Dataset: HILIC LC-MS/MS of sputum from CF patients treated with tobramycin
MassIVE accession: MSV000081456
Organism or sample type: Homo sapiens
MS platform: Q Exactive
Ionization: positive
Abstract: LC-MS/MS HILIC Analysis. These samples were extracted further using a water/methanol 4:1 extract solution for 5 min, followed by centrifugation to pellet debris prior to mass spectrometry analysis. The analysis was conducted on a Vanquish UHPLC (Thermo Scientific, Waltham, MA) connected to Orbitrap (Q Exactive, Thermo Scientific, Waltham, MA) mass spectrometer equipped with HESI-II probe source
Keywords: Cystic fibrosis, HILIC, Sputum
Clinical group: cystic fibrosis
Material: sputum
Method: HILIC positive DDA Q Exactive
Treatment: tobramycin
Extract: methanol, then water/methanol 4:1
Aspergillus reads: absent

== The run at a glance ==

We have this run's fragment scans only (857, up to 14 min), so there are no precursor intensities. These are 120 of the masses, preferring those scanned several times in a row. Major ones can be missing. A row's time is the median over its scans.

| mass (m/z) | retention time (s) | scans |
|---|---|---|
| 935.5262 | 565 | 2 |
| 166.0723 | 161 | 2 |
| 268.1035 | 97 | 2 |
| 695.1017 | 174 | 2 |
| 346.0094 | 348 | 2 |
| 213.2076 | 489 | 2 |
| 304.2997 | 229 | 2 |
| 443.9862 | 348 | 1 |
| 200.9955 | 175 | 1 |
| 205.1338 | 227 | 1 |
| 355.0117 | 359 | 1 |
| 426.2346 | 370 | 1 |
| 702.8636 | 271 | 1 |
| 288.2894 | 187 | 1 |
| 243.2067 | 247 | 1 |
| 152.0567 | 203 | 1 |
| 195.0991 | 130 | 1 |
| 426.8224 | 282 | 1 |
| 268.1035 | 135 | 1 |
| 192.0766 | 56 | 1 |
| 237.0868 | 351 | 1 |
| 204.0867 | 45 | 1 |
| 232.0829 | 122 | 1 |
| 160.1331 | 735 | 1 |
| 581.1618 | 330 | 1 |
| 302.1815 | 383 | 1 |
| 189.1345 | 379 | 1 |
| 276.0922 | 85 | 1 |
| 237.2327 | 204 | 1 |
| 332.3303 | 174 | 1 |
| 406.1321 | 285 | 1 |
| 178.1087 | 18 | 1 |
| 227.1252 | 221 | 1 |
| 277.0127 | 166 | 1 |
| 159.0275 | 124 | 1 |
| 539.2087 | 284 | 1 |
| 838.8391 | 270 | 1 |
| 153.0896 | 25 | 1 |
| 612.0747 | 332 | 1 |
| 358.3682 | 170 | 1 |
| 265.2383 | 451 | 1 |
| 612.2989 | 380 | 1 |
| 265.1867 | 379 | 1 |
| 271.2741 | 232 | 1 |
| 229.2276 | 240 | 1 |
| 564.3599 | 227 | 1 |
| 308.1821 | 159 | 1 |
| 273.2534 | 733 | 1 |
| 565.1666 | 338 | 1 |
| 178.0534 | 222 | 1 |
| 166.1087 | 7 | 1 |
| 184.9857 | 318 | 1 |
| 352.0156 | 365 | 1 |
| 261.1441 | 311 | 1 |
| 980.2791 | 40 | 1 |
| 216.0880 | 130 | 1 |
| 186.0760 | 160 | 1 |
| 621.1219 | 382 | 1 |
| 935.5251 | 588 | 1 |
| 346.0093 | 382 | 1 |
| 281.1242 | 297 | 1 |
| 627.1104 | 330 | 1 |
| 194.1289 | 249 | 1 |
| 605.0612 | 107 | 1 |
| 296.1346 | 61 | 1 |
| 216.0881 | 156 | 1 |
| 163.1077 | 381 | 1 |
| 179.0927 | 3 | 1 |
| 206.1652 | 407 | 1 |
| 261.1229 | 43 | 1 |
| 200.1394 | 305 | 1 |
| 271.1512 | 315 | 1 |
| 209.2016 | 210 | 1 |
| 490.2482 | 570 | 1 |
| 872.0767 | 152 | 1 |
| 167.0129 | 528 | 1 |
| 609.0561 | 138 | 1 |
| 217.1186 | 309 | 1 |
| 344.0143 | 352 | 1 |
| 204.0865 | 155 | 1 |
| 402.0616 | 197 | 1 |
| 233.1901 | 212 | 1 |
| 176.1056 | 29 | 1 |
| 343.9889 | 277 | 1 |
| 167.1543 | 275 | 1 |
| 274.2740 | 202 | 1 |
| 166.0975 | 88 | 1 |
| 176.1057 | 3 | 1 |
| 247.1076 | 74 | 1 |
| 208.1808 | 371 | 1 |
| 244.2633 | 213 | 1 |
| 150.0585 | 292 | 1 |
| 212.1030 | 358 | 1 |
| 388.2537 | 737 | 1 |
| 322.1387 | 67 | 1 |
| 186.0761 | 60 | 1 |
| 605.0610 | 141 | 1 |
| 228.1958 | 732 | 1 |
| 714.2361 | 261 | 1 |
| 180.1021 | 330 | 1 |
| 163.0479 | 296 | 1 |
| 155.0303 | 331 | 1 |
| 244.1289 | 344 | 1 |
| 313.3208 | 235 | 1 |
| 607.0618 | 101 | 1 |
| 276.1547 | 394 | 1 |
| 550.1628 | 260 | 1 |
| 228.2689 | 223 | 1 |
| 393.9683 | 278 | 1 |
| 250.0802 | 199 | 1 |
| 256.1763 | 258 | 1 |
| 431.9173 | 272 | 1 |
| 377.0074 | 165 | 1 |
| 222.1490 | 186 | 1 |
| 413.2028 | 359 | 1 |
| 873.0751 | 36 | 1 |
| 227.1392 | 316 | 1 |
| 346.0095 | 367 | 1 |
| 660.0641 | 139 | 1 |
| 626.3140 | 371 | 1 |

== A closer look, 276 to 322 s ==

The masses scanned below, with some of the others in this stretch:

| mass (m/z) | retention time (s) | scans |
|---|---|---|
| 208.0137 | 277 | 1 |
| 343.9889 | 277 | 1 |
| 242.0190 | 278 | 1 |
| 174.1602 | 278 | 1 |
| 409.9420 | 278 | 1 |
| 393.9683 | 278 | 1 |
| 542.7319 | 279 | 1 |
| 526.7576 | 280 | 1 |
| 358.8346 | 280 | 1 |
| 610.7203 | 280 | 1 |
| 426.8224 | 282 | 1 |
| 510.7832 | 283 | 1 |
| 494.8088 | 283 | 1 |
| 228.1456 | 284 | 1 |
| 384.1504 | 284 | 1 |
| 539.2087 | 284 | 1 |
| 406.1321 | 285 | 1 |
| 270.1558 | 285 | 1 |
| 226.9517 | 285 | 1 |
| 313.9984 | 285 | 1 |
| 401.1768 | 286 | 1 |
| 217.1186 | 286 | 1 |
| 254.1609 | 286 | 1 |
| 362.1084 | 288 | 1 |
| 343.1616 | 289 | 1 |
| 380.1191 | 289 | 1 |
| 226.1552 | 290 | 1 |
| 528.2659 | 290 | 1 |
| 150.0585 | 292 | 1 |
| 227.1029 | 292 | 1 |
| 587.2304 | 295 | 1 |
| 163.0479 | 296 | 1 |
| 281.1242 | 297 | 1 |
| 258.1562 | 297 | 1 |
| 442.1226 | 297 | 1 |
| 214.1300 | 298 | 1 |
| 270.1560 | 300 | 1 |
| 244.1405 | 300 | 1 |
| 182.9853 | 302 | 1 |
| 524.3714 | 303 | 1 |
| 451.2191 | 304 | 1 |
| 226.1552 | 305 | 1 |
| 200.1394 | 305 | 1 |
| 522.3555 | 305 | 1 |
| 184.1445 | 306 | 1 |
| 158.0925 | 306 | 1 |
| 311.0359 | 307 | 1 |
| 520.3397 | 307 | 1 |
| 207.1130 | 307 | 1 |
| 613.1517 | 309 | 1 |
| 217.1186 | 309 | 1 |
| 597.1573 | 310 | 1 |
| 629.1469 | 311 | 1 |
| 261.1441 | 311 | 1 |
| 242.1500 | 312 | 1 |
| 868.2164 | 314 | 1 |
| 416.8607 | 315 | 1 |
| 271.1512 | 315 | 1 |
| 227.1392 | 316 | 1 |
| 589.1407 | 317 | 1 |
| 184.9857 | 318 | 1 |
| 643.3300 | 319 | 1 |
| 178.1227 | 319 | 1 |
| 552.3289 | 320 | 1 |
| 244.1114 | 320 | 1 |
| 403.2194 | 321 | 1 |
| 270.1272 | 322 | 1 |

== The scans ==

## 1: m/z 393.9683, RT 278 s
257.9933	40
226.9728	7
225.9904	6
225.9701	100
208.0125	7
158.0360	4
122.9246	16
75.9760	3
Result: C8H11BrF2N3O8+ fits the precursor's mass; [M+H]+ of C8H10BrF2N3O8. Structure not assigned.
Assigned peaks: 122.9246 = C2HBrF+; 158.0360 = C5H5FN3O2+; 225.9701 = C5H9BrNO4+; 225.9904 = C4H2F2N3O6+; 257.9933 = C7H11BrF2NO2+

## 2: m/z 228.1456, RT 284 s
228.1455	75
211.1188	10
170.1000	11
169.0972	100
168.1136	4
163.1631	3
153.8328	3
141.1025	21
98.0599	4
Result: C9H18N5O2+; most likely C9H17N5O2 as [M+H]+. No structure assigned. Class: Carboxylic acids and derivatives.
Ranked candidates for C9H17N5O2 [M+H]+: CC1NC(=O)C(CCCNC(=N)N)NC1=O (in silico) 15%; something else 85%
Assigned peaks: 98.0599 = C5H8NO+; 141.1025 = C7H13N2O+ (loss of C2H5N3O); 169.0972 = C8H13N2O2+ (loss of CH5N3); 211.1188 = C9H15N4O2+ (loss of NH3); 228.1455 = C9H18N5O2+ precursor

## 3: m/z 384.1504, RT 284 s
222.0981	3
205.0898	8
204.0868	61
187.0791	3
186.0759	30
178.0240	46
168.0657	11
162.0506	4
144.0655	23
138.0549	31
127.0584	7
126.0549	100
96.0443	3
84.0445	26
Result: C14H26NO11+; most likely C14H25NO11 as [M+H]+. No structure assigned. Class: Organooxygen compounds.
Ranked candidates for C14H25NO11 [M+H]+: GlcNAcbeta1-3Galbeta, CC(=O)NC1C(OC2C(O)C(O)OC(CO)C2O)OC(CO)C(O)C1O 20%; Glycan Lacto-N-biose, CC(=O)NC1C(O)OC(CO)C(O)C1OC1OC(CO)C(O)C(O)C1O 11%; beta-GalpNAc-(1->2)-Galp, CC(=O)NC1C(OC2C(O)OC(CO)C(O)C2O)OC(CO)C(O)C1O 10%; alpha-GlcpNAc-(1->1)-Glcp, CC(=O)NC1C(OC2OC(CO)C(O)C(O)C2O)OC(CO)C(O)C1O 7%; Gal.beta.1-4GlcNAc, CC(=O)NC1C(O)OC(CO)C(OC2OC(CO)C(O)C(O)C2O)C1O 6%; something else 46%
Assigned peaks: 84.0445 = C4H6NO+; 126.0549 = C6H8NO2+; 138.0549 = C7H8NO2+; 144.0655 = C6H10NO3+; 168.0657 = C8H10NO3+; 186.0759 = C8H12NO4+; 204.0868 = C8H14NO5+

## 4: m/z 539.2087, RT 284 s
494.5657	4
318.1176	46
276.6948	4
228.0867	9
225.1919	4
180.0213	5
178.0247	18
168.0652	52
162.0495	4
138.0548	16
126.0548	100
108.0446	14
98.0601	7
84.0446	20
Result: C21H35N2O14+; most likely C21H34N2O14 as [M+H]+. No structure assigned.
Ranked candidates for C21H34N2O14 [M+H]+: (DAG)(NAM)-None, CC(=O)NC1C(OC2C(CO)OC(O)C(NC(C)=O)C2OC(C)C(=O)O)OC(COC(C)=O)C(O)C1O 12%; CC(=O)NC1C(O)OC(CO)C(OC2OC(COC(C)=O)C(O)C(OC(C)C(=O)O)C2NC(C)=O)C1O (in silico) 8%; (NAG)(DAM)-None, CC(=O)NC1C(OC2C(COC(C)=O)OC(O)C(NC(C)=O)C2OC(C)C(=O)O)OC(CO)C(O)C1O 5%; something else 75%
Assigned peaks: 84.0446 = C4H6NO+; 98.0601 = C5H8NO+; 108.0446 = C6H6NO+; 126.0548 = C6H8NO2+; 138.0548 = C7H8NO2+; 168.0652 = C8H10NO3+; 228.0867 = C10H14NO5+; 318.1176 = C13H20NO8+

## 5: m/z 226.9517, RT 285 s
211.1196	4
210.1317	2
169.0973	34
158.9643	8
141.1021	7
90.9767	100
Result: No formula scored well. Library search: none.

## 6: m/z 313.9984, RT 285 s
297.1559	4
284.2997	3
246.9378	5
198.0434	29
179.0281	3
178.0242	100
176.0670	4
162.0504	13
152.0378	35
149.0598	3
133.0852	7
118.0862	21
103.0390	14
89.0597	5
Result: By mass alone: 103.0390 C4H7O3+, 89.0597 C4H9O2+. No formula scored well. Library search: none.

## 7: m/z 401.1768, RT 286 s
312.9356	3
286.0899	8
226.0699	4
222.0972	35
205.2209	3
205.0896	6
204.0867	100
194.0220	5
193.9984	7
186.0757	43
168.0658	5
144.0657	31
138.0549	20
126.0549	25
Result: Appears at about the same time as scan 3, and the two masses fit one molecule, C14H25NO11, as [M+H]+ there and [M+NH4]+ here. [M+NH4]+ of C14H25NO11; probably Glycan Lacto-N-biose, CC(=O)NC1C(O)OC(CO)C(O)C1OC1OC(CO)C(O)C(O)C1O or a near isomer. Class: Organooxygen compounds.
Ranked candidates for C14H25NO11 [M+NH4]+: Glycan Lacto-N-biose, CC(=O)NC1C(O)OC(CO)C(O)C1OC1OC(CO)C(O)C(O)C1O 47%; Gal.beta.1-4GlcNAc, CC(=O)NC1C(O)OC(CO)C(OC2OC(CO)C(O)C(O)C2O)C1O 7%; CC(=O)NC(C=O)C(OC1OC(CO)C(O)C(O)C1O)C(O)C(O)CO 7%; CC(=O)NC1C(O)C(CO)OC(OC2(CO)OC(CO)C(O)C2O)C1O 5%; beta-GalNAc-(1->4)-Gal, CC(=O)NC1C(OC2C(CO)OC(O)C(O)C2O)OC(CO)C(O)C1O 5%; something else 29%
Assigned peaks: 126.0549 = C6H8NO2+; 138.0549 = C7H8NO2+; 144.0657 = C6H10NO3+; 168.0658 = C8H10NO3+; 186.0757 = C8H12NO4+; 204.0867 = C8H14NO5+; 222.0972 = C8H16NO6+

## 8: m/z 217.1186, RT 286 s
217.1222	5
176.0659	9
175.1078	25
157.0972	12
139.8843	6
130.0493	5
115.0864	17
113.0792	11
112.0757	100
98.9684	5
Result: [M+H]+ of C9H16N2O4, probably 2,5-Bis(acetylamino)pentanoic acid, CC(=O)NCCCC(NC(C)=O)C(=O)O. Class: Carboxylic acids and derivatives.
Ranked candidates for C9H16N2O4 [M+H]+: 2,5-Bis(acetylamino)pentanoic acid, CC(=O)NCCCC(NC(C)=O)C(=O)O 85%; something else 15%
Assigned peaks: 112.0757 = C6H10NO+; 115.0864 = C5H11N2O+; 130.0493 = C5H8NO3+ from *CC(NC(C)=O)C(=O)O; 157.0972 = C7H13N2O2+ (loss of C2H4O2); 175.1078 = C7H15N2O3+ (loss of C2H2O)

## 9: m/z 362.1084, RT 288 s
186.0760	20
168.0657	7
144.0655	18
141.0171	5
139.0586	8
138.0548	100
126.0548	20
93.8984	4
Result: [M+H-H2O]+ of C14H21NO11; best candidate, uncertain: CC(=O)NC1C(O)OC(CO)C(O)C1OC1OC(C(=O)O)=CC(O)C1O. Class: Organooxygen compounds.
Ranked candidates for C14H21NO11 [M+H-H2O]+: CC(=O)NC1C(O)OC(CO)C(O)C1OC1OC(C(=O)O)=CC(O)C1O 60%; CC(=O)NC1C(O)OC(CO)C(OC2OC(C(=O)O)=CC(O)C2O)C1O 9%; CC(=O)NC(C=O)C(OC1OC(C(=O)O)=CC(O)C1O)C(O)C(O)CO 7%; CC(=O)NC1C(OCC(O)C2OC(=O)C(O)=C2O)OC(CO)C(O)C1O 6%; something else 18%
Assigned peaks: 126.0548 = C6H8NO2+; 138.0548 = C7H8NO2+; 144.0655 = C6H10NO3+; 168.0657 = C8H10NO3+; 186.0760 = C8H12NO4+

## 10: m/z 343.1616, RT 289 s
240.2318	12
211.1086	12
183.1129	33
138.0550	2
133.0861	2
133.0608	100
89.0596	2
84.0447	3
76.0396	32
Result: By mass alone: 76.0396 C2H6NO2+. Candidate ion formulas, none certain: C14H23N4O6+ 0.39. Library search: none.

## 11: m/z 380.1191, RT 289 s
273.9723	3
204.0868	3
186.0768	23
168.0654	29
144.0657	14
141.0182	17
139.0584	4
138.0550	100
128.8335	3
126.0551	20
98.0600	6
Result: Comes out with scan 9, and together they fit one molecule, C14H21NO11, as [M+H-H2O]+ there and [M+H]+ here. So this ion is probably C14H22NO11+.
Assigned peaks: 98.0600 = C5H8NO+; 126.0551 = C6H8NO2+; 138.0550 = C7H8NO2+; 141.0182 = C6H5O4+; 144.0657 = C6H10NO3+; 168.0654 = C8H10NO3+; 186.0768 = C8H12NO4+

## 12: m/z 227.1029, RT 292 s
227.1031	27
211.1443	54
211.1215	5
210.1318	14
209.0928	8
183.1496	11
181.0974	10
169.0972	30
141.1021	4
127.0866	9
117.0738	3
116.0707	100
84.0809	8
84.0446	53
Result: [M+H]+ of C10H14N2O4; a weak lead is PyroGlu-Pro, O=C1CCC(C(=O)N2CCCC2C(=O)O)N1 or something close to it. Class: Carboxylic acids and derivatives.
Ranked candidates for C10H14N2O4 [M+H]+: PyroGlu-Pro, O=C1CCC(C(=O)N2CCCC2C(=O)O)N1 9%; CC1=NC(C(=O)N2CCCC2C(=O)O)CO1 4%; something else 87%
Assigned peaks: 84.0446 = C4H6NO+; 84.0809 = C5H10N+; 116.0707 = C5H10NO2+; 127.0866 = C6H11N2O+; 141.1021 = C7H13N2O+ (loss of C3H2O3); 169.0972 = C8H13N2O2+ (loss of C2H2O2); 181.0974 = C9H13N2O2+ (loss of CH2O2); 209.0928 = C10H13N2O3+ (loss of H2O); 227.1031 = C10H15N2O4+ precursor

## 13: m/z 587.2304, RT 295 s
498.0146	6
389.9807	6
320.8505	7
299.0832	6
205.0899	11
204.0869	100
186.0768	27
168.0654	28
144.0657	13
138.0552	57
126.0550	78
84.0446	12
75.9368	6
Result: C22H39N2O16+; most likely C22H38N2O16 as [M+H]+. No structure assigned.
Ranked candidates for C22H38N2O16 [M+H]+: beta-Gal-(1->3)-[beta-GlcNAc-(1->6)]-GalNAc, CC(=O)NC1C(OCC2OC(O)C(NC(C)=O)C(OC3OC(CO)C(O)C(O)C3O)C2O)OC(CO)C(O)C1O 22%; something else 78%
Assigned peaks: 84.0446 = C4H6NO+; 126.0550 = C6H8NO2+; 138.0552 = C7H8NO2+; 144.0657 = C6H10NO3+; 168.0654 = C8H10NO3+; 186.0768 = C8H12NO4+; 204.0869 = C8H14NO5+

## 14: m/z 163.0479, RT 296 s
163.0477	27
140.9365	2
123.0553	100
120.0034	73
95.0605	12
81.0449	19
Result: Ion formula probably C6H8N2NaO2+. Another ion of the same compound would help confirm this.
Assigned peaks: 81.0449 = C4H5N2+ (loss of C2H3NaO2); 95.0605 = C5H7N2+ (loss of CHNaO2); 123.0553 = C6H7N2O+ (loss of HNaO); 163.0477 = C6H8N2NaO2+ precursor

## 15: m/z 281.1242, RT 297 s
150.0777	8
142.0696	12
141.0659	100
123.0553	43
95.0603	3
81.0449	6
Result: The ion at 141.0659 would be the monomer if this is a proton-bound dimer. Candidate ion formulas, none certain: C12H17N4O4+ 0.81. Top candidate: [M+H]+ of C12H16N4O4. Under C12H17N4O4+: fragments: 141.0659 C6H9N2O2+, 123.0553 C6H7N2O+, 81.0449 C4H5N2+. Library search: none.

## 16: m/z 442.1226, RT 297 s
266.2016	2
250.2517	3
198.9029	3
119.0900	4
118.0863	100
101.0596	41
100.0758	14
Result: C14H25N3O11P+; most likely C14H24N3O11P as [M+H]+. No structure assigned. A better scan would help confirm this.
Assigned peaks: 100.0758 = C5H10NO+; 101.0596 = C5H9O2+; 118.0863 = C5H12NO2+

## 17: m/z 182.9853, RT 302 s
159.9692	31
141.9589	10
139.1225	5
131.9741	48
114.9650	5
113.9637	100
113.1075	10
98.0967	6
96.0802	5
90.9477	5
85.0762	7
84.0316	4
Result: Likely inorganic or metal-containing ion.

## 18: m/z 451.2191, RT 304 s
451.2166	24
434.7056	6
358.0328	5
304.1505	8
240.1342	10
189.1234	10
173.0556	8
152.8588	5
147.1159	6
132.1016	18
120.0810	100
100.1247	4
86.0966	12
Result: C21H31N4O7+; most likely C21H30N4O7 as [M+H]+. No structure assigned. Class: Polypeptides.
Ranked candidates for C21H30N4O7 [M+H]+: CC(C)CC(NC(=O)CNC(=O)C(CC(=O)O)NC(=O)C(N)Cc1ccccc1)C(=O)O (in silico) 7%; CCC(C)C(NC(=O)CNC(=O)C(CC(=O)O)NC(=O)C(N)Cc1ccccc1)C(=O)O (in silico) 3%; something else 90%
Assigned peaks: 86.0966 = C5H12N+; 120.0810 = C8H10N+; 132.1016 = C6H14NO2+; 147.1159 = C11H15+; 173.0556 = C6H9N2O4+; 189.1234 = C8H17N2O3+; 240.1342 = C11H18N3O3+; 304.1505 = C12H22N3O6+; 451.2166 = C21H31N4O7+ precursor

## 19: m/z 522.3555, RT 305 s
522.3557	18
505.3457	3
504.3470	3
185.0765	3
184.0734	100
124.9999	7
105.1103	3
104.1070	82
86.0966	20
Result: [M+H]+ of LPC 18:1, C26H52NO7P (rule-based lipid annotation).
Assigned peaks: 86.0966 = C5H12N+; 104.1070 = C5H14NO+; 124.9999 = C2H6O4P+; 184.0734 = C5H15NO4P+; 522.3557 = C26H53NO7P+ precursor

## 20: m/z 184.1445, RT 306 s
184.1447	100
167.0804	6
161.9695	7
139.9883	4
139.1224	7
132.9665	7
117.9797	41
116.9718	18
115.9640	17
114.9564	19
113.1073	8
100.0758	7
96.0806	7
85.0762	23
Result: Precursor loses CH3NO to 139.1224. By mass alone: 139.1224 C8H15N2+, 113.1073 C6H13N2+, 100.0758 C5H10NO+, 96.0806 C6H10N+, 85.0762 C4H9N2+. No formula scored well. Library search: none.

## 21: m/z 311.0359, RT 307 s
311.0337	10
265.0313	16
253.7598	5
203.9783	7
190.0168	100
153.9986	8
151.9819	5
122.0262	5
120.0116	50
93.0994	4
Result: Precursor loses CH2O2 to 265.0313. Candidate ion formulas, none certain: C9H15N2O6S2+ 0.51. Top candidate: [M+H]+ of C9H14N2O6S2. Under C9H15N2O6S2+: fragment formulas: 265.0313 C8H13N2O4S2+, 203.9783 C6H6NO3S2+, 190.0168 C6H8NO4S+, 153.9986 C3H8NO2S2+, 122.0262 C3H8NO2S+, 120.0116 C3H6NO2S+. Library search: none. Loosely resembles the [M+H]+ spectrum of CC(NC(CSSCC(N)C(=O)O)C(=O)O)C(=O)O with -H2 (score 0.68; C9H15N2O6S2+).

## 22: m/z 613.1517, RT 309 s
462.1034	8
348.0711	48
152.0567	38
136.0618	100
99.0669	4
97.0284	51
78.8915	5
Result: C20H26N10O11P+; most likely C20H25N10O11P as [M+H]+. No structure assigned.
Ranked candidates for C20H25N10O11P [M+H]+: Nc1nc2c(ncn2C2OC(CO)C(OP(=O)(O)OCC3OC(n4cnc5c(N)ncnc54)C(O)C3O)C2O)c(=O)[nH]1 14%; Nc1nc2c(ncn2C2OC(CO)C(O)C2OP(=O)(O)OCC2OC(n3cnc4c(N)ncnc43)C(O)C2O)c(=O)[nH]1 10%; Nc1nc2c(ncn2C2OC(COP(=O)(O)OC3C(CO)OC(n4cnc5c(N)ncnc54)C3O)C(O)C2O)c(=O)[nH]1 8%; something else 68%
Assigned peaks: 97.0284 = C5H5O2+; 136.0618 = C5H6N5+; 152.0567 = C5H6N5O+

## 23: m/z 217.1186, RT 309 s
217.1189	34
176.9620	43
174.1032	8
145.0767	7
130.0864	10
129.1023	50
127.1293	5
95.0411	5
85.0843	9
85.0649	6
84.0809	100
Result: C9H17N2O4+; most likely C9H16N2O4 as [M+H]+. No structure assigned. Class: Carboxylic acids and derivatives.
Assigned peaks: 84.0809 = C5H10N+; 85.0649 = C5H9O+; 129.1023 = C6H13N2O+ (loss of C3H4O3); 130.0864 = C6H12NO2+ (loss of C3H5NO2); 145.0767 = C9H9N2+; 217.1189 = C9H17N2O4+ precursor

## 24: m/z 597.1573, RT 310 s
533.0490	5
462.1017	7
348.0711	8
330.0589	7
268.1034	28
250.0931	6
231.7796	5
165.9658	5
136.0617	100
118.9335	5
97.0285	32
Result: [M+H]+ of C20H25N10O10P; a weak lead is Nc1ncnc2c1ncn2C1OC(COP(=O)(O)OC2C(CO)OC(n3cnc4c(N)ncnc43)C2O)C(O)C1O or something close to it. Class: Purine nucleotides.
Ranked candidates for C20H25N10O10P [M+H]+: Nc1ncnc2c1ncn2C1OC(COP(=O)(O)OC2C(CO)OC(n3cnc4c(N)ncnc43)C2O)C(O)C1O 32%; Nc1ncnc2c1ncn2C1OC(COP(=O)(O)OC2C(O)C(CO)OC2n2cnc3c(N)ncnc32)C(O)C1O 10%; Nc1ncnc2c1ncn2C1OC(COP(=O)(O)OCC2OC(n3cnc4c(N)ncnc43)C(O)C2O)C(O)C1O 4%; COC1OC(n2cnc3c(N)ncnc32)C(O)C1OP(=O)(O)OCC1OC(n2cnc3c(N)ncnc32)C(O)C1O 4%; something else 50%
Assigned peaks: 97.0285 = C5H5O2+; 136.0617 = C5H6N5+

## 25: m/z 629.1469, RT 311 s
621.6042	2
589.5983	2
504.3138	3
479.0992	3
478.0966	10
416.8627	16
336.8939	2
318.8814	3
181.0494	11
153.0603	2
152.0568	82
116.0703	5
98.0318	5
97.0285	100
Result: C20H26N10O12P+; most likely C20H25N10O12P as [M+H]+. No structure assigned. Class: Purine nucleotides.
Ranked candidates for C20H25N10O12P [M+H]+: Nc1nc2c(ncn2C2OC(COP(=O)(O)OC3C(CO)OC(n4cnc5c(=O)[nH]c(N)nc54)C3O)C(O)C2O)c(=O)[nH]1 26%; Nc1nc2c(ncn2C2OC(COP(=O)(O)OC3C(O)C(CO)OC3n3cnc4c(=O)[nH]c(N)nc43)C(O)C2O)c(=O)[nH]1 15%; Nc1nc2c(ncn2C2OC(COP(=O)(O)OCC3OC(n4cnc5c(=O)[nH]c(N)nc54)C(O)C3O)C(O)C2O)c(=O)[nH]1 9%; something else 50%
Assigned peaks: 97.0285 = C5H5O2+; 116.0703 = C5H10NO2+; 152.0568 = C5H6N5O+

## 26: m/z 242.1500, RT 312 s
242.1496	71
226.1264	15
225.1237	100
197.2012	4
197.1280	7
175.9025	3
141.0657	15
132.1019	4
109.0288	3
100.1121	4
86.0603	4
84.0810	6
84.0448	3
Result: [M+H]+ of C11H19N3O3; a weak lead is CC(C)CC1NC(=O)C(CCC(N)=O)NC1=O or something close to it. Class: Carboxylic acids and derivatives.
Assigned peaks: 84.0810 = C5H10N+; 86.0603 = C4H8NO+; 141.0657 = C6H9N2O2+; 197.1280 = C10H17N2O2+ (loss of CH3NO); 225.1237 = C11H17N2O3+ (loss of NH3); 242.1496 = C11H20N3O3+ precursor

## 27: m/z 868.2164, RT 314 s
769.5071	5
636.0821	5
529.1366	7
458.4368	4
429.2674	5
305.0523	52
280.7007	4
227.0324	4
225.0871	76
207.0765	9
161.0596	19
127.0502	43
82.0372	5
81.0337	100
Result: By mass alone: 127.0502 C5H7N2O2+, 81.0337 C5H5O+. No formula scored well. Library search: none.

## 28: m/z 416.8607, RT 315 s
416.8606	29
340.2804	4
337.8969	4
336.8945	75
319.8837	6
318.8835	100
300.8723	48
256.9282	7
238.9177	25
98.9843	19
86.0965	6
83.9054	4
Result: Likely inorganic or metal-containing ion.

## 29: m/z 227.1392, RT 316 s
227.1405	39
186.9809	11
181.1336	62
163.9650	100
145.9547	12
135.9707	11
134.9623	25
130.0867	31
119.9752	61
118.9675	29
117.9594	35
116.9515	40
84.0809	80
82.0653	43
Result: Ion formula probably C11H19N2O3+. Another ion of the same compound would help confirm this. Some main peaks are unassigned, so the spectrum may be mixed.

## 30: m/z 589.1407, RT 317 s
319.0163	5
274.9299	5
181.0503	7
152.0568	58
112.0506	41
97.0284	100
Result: [M+H]+ of C19H25N8O12P; a weak lead is Nc1ccn(C2OC(COP(=O)(O)OC3C(CO)OC(n4cnc5c(=O)[nH]c(N)nc54)C3O)C(O)C2O)c(=O)n1 or something close to it. Class: Pyrimidine nucleotides.
Ranked candidates for C19H25N8O12P [M+H]+: Nc1ccn(C2OC(COP(=O)(O)OC3C(CO)OC(n4cnc5c(=O)[nH]c(N)nc54)C3O)C(O)C2O)c(=O)n1 16%; Nc1ccn(C2OC(CO)C(OP(=O)(O)OCC3OC(n4cnc5c(=O)[nH]c(N)nc54)C(O)C3O)C2O)c(=O)n1 6%; N=c1ccn(C2OC(CO)C(O)C2OP(=O)(O)OCC2OC(n3cnc4c(O)nc(=N)[nH]c43)C(O)C2O)c(O)n1 3%; something else 75%
Assigned peaks: 97.0284 = C5H5O2+; 112.0506 = C4H6N3O+; 152.0568 = C5H6N5O+

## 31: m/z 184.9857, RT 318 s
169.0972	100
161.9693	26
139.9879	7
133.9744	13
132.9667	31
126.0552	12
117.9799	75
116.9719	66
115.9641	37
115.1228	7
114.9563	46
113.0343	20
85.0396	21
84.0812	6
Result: Likely inorganic or metal-containing ion.

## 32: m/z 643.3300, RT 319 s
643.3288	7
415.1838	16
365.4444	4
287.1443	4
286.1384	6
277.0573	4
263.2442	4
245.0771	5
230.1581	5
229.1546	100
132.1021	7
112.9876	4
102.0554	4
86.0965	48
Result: C28H47N6O11+; most likely C28H46N6O11 as [M+H]+. No structure assigned.
Assigned peaks: 86.0965 = C5H12N+; 132.1021 = C6H14NO2+; 229.1546 = C11H21N2O3+; 643.3288 = C28H47N6O11+ precursor

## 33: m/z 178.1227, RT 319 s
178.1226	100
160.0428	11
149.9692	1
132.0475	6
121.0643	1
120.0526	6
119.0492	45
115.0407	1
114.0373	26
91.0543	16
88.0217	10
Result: Ion formula C11H16NO+; adduct and structure open. A better scan would help confirm this.
Assigned peaks: 91.0543 = C7H7+ (loss of C4H9NO); 119.0492 = C8H7O+ (loss of C3H9N); 178.1226 = C11H16NO+ precursor

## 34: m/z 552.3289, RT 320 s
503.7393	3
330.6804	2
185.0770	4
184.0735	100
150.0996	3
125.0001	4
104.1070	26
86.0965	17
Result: A weak lead: LPC 18:2;O2, C26H50NO9P, [M+H]+.
Assigned peaks: 86.0965 = C5H12N+; 104.1070 = C5H14NO+; 125.0001 = C2H6O4P+; 184.0735 = C5H15NO4P+

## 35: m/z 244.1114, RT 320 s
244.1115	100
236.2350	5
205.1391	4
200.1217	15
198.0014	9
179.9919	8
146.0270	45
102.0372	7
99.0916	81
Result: Ion formula probably C10H18N3O2S+. A better scan would help confirm this.
Assigned peaks: 99.0916 = C5H11N2+; 102.0372 = C4H8NS+; 146.0270 = C5H8NO2S+ (loss of C5H10N2); 200.1217 = C9H18N3S+ (loss of CO2); 244.1115 = C10H18N3O2S+ precursor

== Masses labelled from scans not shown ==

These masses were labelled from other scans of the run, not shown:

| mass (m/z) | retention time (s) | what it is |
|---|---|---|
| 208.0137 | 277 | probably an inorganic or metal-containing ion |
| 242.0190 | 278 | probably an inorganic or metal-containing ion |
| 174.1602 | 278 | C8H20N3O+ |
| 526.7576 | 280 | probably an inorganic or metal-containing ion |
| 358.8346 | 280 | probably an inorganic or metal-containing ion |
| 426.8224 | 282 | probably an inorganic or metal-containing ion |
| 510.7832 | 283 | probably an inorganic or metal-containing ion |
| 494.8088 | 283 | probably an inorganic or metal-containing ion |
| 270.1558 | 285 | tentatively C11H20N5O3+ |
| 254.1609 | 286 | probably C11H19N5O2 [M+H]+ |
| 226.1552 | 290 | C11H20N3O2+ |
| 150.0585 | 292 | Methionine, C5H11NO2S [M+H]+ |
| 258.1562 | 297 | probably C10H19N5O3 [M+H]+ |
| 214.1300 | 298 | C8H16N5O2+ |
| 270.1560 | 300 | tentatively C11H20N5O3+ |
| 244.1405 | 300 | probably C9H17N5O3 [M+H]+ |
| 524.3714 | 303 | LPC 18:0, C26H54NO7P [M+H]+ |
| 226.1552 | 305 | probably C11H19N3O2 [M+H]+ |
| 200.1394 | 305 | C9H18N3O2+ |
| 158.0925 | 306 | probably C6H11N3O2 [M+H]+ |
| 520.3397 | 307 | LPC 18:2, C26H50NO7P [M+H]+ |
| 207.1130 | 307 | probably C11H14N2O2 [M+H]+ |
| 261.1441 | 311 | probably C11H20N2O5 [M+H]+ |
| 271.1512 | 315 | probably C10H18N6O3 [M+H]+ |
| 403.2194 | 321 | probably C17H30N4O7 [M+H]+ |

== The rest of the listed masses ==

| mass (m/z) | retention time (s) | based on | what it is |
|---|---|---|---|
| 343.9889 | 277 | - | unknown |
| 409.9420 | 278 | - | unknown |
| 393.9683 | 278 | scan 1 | probably C8H10BrF2N3O8 [M+H]+ |
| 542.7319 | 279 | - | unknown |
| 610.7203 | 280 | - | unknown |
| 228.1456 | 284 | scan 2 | probably C9H17N5O2 [M+H]+ |
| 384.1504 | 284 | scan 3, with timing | probably [M+H]+ of the molecule that gives 401.1768 (likely Glycan Lacto-N-biose or an isomer) |
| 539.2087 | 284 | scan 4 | probably C21H34N2O14 [M+H]+ |
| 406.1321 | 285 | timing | probably [M+Na]+ of the molecule that gives 401.1768 (likely Glycan Lacto-N-biose or an isomer) |
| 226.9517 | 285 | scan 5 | unknown |
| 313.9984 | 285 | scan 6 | unknown |
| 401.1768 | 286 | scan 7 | likely Glycan Lacto-N-biose or an isomer, C14H25NO11 [M+NH4]+ |
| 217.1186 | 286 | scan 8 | likely 2,5-Bis(acetylamino)pentanoic acid, C9H16N2O4 [M+H]+ |
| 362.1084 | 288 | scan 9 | tentatively CC(=O)NC1C(O)OC(CO)C(O)C1OC1OC(C(=O)O)=CC(O)C1O, C14H21NO11 [M+H-H2O]+ |
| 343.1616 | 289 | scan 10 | unknown |
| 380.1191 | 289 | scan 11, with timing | probably [M+H]+ of the molecule that gives 362.1084 (C14H21NO11) |
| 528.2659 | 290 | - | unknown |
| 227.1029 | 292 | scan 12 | tentatively PyroGlu-Pro or an isomer, C10H14N2O4 [M+H]+ |
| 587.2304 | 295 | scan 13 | probably C22H38N2O16 [M+H]+ |
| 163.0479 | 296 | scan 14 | tentatively C6H8N2NaO2+ |
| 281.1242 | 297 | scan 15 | unknown |
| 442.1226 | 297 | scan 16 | probably C14H24N3O11P [M+H]+ |
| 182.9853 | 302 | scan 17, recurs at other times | probably an inorganic or metal-containing ion (perhaps background, or a peak's tail) |
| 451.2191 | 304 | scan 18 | probably C21H30N4O7 [M+H]+ |
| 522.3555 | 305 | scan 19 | LPC 18:1, C26H52NO7P [M+H]+ |
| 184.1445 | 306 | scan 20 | unknown |
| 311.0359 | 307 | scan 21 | unknown |
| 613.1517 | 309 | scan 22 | probably C20H25N10O11P [M+H]+ |
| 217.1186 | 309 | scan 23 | probably C9H16N2O4 [M+H]+ |
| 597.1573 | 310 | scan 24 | tentatively Nc1ncnc2c1ncn2C1OC(COP(=O)(O)OC2C(CO)OC(n3cnc4c(N)ncnc43)C2O)C(O)C1O or an isomer, C20H25N10O10P [M+H]+ |
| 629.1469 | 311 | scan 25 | probably C20H25N10O12P [M+H]+ |
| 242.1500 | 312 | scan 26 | tentatively CC(C)CC1NC(=O)C(CCC(N)=O)NC1=O or an isomer, C11H19N3O3 [M+H]+ |
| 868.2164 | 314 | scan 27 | unknown |
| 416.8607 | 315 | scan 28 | probably an inorganic or metal-containing ion |
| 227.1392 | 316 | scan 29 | tentatively C11H19N2O3+ (the spectrum may be mixed) |
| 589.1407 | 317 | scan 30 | tentatively Nc1ccn(C2OC(COP(=O)(O)OC3C(CO)OC(n4cnc5c(=O)[nH]c(N)nc54)C3O)C(O)C2O)c(=O)n1 or an isomer, C19H25N8O12P [M+H]+ |
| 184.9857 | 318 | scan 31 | probably an inorganic or metal-containing ion |
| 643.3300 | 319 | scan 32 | probably C28H46N6O11 [M+H]+ |
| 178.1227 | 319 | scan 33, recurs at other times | probably C11H16NO+ (perhaps background, or a peak's tail) |
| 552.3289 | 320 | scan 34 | tentatively LPC 18:2;O2, C26H50NO9P [M+H]+ |
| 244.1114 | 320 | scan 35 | tentatively C10H18N3O2S+ |
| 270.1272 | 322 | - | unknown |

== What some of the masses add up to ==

- At 286 s, 3 masses probably come from one molecule, likely Glycan Lacto-N-biose or an isomer (C14H25NO11): 401.1768 [M+NH4]+, 384.1504 [M+H]+ and 406.1321 [M+Na]+.
- At 288 s, 2 masses probably come from one molecule, tentatively CC(=O)NC1C(O)OC(CO)C(O)C1OC1OC(C(=O)O)=CC(O)C1O (C14H21NO11): 362.1084 [M+H-H2O]+ and 380.1191 [M+H]+.